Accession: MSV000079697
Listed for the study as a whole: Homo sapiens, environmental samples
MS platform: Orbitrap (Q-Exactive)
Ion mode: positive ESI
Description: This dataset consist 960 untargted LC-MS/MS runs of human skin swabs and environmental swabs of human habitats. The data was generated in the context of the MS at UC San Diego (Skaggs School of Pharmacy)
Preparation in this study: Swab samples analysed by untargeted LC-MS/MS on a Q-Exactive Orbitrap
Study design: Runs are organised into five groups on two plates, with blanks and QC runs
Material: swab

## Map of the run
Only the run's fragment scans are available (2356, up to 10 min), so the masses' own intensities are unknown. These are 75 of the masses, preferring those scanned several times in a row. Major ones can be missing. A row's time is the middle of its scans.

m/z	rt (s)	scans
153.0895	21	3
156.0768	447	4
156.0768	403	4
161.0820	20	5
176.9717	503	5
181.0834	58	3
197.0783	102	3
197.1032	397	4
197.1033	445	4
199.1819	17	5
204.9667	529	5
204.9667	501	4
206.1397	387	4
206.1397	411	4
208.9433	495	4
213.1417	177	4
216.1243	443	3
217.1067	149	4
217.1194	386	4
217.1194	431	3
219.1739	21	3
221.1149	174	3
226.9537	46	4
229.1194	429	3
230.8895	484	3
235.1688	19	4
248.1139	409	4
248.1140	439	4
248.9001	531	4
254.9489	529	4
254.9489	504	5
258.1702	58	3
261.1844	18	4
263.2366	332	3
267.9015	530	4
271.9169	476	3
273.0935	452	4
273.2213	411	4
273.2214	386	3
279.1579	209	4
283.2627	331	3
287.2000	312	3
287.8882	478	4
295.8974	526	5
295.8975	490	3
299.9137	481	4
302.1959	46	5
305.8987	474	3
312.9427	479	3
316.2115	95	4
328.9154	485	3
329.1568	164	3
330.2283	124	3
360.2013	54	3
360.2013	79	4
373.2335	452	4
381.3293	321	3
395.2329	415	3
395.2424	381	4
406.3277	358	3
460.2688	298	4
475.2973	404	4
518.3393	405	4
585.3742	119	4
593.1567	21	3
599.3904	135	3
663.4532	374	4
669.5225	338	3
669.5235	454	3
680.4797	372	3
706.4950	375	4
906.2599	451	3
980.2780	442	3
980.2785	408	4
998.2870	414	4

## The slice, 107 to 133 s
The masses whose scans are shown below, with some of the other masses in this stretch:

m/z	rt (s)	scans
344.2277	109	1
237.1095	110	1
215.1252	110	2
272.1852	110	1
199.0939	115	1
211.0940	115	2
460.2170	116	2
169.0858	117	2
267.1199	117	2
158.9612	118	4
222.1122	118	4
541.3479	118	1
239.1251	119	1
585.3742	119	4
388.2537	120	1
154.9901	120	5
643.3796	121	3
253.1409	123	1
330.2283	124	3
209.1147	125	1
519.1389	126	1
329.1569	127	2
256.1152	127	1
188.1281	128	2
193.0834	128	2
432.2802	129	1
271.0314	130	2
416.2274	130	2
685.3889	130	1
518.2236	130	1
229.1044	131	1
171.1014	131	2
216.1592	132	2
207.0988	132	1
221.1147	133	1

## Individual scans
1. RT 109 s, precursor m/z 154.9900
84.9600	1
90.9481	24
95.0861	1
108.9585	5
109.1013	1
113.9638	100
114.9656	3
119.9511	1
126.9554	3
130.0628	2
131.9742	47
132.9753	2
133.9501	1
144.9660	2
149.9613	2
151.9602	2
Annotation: Reads as inorganic or metal-containing ion.

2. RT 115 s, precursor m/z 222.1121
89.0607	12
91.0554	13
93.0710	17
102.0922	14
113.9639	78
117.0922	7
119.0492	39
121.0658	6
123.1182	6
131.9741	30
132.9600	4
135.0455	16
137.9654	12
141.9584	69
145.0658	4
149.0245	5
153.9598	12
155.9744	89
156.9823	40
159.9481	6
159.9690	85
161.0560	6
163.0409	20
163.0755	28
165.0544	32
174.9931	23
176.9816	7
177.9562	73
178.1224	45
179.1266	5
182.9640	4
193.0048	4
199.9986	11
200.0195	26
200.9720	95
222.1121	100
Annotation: Ion formula C12H16NO3+; adduct and structure open. A better scan would help confirm this. Much of the strong signal is not assigned to this ion.

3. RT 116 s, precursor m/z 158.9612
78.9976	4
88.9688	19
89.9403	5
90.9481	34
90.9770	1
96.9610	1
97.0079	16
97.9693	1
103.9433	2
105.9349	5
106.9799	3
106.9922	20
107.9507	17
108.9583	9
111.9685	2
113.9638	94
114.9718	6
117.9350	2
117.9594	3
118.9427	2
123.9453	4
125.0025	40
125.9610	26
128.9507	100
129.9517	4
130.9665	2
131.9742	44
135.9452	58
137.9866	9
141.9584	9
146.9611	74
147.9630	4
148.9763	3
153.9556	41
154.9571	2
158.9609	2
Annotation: Reads as inorganic or metal-containing ion.

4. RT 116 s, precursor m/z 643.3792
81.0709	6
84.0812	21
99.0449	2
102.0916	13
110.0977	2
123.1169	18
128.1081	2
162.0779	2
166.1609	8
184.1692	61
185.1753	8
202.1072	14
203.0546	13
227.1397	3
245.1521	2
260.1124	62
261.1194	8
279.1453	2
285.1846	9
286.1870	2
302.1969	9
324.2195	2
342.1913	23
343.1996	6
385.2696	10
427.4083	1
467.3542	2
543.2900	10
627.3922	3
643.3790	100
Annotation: Low-mass fragments fit 123.1169 C9H15+, 102.0916 C5H12NO+, 84.0812 C5H10N+.

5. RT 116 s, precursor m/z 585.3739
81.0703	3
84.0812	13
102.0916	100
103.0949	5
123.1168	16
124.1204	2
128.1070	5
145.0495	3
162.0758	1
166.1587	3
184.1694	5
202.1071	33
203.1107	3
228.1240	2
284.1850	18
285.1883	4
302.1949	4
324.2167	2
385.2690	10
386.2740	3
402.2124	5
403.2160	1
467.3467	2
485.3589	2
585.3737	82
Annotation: Tentative composition C30H53N2O9+.
Ranked candidates for C30H52N2O9 [M+H]+:
- CC1(C)CC(OC(=O)CCC(=O)OC2CC(C)(C)N(CCOC(=O)CCC(=O)O)C(C)(C)C2)CC(C)(C)N1CCO (in silico) 0.10
- something else 0.90
Peak formulas, by exact mass:
- 585.3737 precursor
- 402.2124 C19H32NO8+ (loss of C11H21NO)
- 385.2690 C20H37N2O5+
- 202.1071 C9H16NO4+
- 184.1694 C11H22NO+
- 128.1070 C7H14NO+
- 123.1168 C9H15+
- 102.0916 C5H12NO+
- 84.0812 C5H10N+

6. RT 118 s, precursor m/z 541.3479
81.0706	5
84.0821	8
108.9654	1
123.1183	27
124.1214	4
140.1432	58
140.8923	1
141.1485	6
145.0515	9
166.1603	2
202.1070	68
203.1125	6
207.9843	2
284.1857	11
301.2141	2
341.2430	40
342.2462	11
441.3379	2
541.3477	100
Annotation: Tentative composition C28H49N2O8+.
Peak formulas, by exact mass:
- 541.3477 precursor
- 341.2430 C18H33N2O4+
- 284.1857 C15H26NO4+
- 202.1070 C9H16NO4+
- 145.0515 C9H7NO+•
- 140.1432 C9H18N+
- 81.0706 C6H9+

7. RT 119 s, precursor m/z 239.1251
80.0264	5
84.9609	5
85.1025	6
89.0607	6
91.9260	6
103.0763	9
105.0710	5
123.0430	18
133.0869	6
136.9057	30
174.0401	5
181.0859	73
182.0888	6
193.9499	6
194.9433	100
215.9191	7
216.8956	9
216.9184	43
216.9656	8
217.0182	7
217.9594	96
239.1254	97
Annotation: Tentative composition C11H20NaO4+. This ion alone may not settle the call. Much of the strong signal is not assigned to this ion.

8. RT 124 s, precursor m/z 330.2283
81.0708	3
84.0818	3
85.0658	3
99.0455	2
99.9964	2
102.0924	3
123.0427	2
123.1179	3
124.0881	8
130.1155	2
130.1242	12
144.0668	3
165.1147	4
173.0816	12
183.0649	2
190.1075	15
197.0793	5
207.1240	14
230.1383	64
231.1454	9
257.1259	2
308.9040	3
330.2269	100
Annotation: Likely formula C17H31NO5 ([M+H]+, ion C17H32NO5+).
Ranked candidates for C17H31NO5 [M+H]+:
- CCOC(=O)CCC(=O)OCCN1C(C)(C)CC(O)CC1(C)C (in silico) 0.15
- CCOC(=O)CCC(=O)OC(C)N1C(C)(C)CC(O)CC1(C)C 0.09
- something else 0.76
Peak formulas, by exact mass:
- 330.2269 precursor
- 230.1383 C11H20NO4+ (loss of C6H12O)
- 207.1240 C9H19O5+ (loss of C8H13N)
- 190.1075 C8H16NO4+ (loss of C9H16O)
- 173.0816 C8H13O4+ (loss of C9H19NO)
- 144.0668 C6H10NO3+ (loss of C11H22O2)
- 123.1179 C9H15+
- 85.0658 C5H9O+
- 81.0708 C6H9+

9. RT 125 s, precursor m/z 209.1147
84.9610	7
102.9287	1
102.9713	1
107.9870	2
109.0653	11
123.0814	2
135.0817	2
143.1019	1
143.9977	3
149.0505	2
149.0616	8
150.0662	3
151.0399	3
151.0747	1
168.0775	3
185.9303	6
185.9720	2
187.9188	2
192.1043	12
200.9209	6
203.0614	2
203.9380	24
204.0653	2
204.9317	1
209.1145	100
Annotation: Ion formula C10H18NaO3+; adduct and structure open. A better scan would help confirm this.

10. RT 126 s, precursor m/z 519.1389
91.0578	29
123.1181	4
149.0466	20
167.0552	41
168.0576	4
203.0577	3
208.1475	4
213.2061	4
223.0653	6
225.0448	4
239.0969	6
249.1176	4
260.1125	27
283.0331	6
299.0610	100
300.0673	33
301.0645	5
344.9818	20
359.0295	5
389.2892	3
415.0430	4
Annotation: Reads as siloxane background ion.

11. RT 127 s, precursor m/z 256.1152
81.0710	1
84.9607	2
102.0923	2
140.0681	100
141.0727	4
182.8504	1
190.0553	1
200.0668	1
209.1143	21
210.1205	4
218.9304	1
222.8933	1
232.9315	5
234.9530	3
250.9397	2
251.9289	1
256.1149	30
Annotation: Ion formula C10H19NNaO5+; adduct and structure open. This ion alone may not settle the call.
Peak formulas, by exact mass:
- 256.1149 precursor
- 140.0681 C5H11NNaO2+ (loss of C5H8O3)

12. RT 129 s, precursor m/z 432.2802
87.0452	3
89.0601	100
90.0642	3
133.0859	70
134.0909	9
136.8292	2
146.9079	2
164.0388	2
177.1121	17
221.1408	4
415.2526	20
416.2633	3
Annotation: Likely Nonaethylene glycol, OCCOCCOCCOCCOCCOCCOCCOCCOCCO (C18H38O10, [M+NH4]+).
Ranked candidates for C18H38O10 [M+NH4]+:
- Nonaethylene glycol, OCCOCCOCCOCCOCCOCCOCCOCCOCCO 0.87
- something else 0.13
Peak formulas, by exact mass:
- 177.1121 C8H17O4+
- 133.0859 C6H13O3+
- 89.0601 C4H9O2+

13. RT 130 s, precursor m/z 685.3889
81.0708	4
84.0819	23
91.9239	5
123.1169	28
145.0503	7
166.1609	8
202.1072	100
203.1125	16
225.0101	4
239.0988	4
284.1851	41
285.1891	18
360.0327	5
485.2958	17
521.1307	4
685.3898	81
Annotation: Tentative composition C34H57N2O12+.
Ranked candidates for C34H56N2O12 [M+H]+:
- CC1(C)CC(OC(=O)CCC(=O)OC2CC(C)(C)N(CCOC(=O)CCC(=O)O)C(C)(C)C2)CC(C)(C)N1CCOC(=O)CCC(=O)O (in silico) 0.19
- something else 0.81
Peak formulas, by exact mass:
- 685.3898 precursor
- 485.2958 C22H45O11+
- 284.1851 C15H26NO4+
- 202.1072 C9H16NO4+
- 145.0503 C6H9O4+
- 123.1169 C9H15+

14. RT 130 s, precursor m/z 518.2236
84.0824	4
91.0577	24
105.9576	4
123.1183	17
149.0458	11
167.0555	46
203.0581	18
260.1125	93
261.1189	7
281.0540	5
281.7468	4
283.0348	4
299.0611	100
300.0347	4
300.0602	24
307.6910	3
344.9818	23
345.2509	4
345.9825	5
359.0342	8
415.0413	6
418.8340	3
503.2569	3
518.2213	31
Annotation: Reads as siloxane background ion.

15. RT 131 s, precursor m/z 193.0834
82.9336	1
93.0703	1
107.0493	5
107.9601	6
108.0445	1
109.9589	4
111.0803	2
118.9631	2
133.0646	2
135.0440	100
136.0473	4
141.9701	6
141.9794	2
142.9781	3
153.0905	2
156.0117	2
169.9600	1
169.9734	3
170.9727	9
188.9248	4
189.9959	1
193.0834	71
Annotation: Ion formula C9H14NaO3+; adduct and structure open. This ion alone may not settle the call.

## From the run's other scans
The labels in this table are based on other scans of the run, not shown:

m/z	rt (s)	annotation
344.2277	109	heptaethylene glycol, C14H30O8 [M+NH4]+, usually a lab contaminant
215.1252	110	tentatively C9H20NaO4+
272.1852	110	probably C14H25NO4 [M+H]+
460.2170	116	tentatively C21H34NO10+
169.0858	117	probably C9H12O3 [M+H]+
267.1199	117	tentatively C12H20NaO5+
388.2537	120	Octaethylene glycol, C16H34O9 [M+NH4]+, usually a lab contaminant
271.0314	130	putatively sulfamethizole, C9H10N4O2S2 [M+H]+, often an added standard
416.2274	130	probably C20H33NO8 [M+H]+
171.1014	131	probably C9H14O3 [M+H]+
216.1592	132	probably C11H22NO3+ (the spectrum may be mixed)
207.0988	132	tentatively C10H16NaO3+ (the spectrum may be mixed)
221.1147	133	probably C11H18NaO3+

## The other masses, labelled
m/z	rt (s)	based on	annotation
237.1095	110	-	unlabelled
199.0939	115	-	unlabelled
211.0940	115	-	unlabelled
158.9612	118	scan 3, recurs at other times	probably an inorganic or metal-containing ion (perhaps background, or a peak's tail)
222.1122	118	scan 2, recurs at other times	probably C12H16NO3+ (the spectrum may be mixed) (perhaps background, or a peak's tail)
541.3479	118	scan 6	tentatively C28H49N2O8+
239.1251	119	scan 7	tentatively C11H20NaO4+ (the spectrum may be mixed)
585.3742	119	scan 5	tentatively C30H53N2O9+
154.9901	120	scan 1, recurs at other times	probably an inorganic or metal-containing ion (perhaps background, or a peak's tail)
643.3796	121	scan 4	unlabelled
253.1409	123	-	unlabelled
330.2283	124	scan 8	probably C17H31NO5 [M+H]+
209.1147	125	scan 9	probably C10H18NaO3+
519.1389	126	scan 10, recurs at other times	probably a siloxane background ion (perhaps background, or a peak's tail)
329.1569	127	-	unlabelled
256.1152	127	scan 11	probably C10H19NNaO5+
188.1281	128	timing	probably [M+NH4]+ of the molecule that gives 171.1014 (C9H14O3)
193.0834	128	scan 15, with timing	probably [M+Na]+ of the molecule that gives 171.1014 (C9H14O3)
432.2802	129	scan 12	likely Nonaethylene glycol, C18H38O10 [M+NH4]+, usually a lab contaminant
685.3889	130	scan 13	tentatively C34H57N2O12+
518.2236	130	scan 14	probably a siloxane background ion
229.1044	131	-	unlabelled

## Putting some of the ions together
- At 131 s, 3 masses probably come from one molecule, C9H14O3: 171.1014 [M+H]+, 193.0834 [M+Na]+ and 188.1281 [M+NH4]+.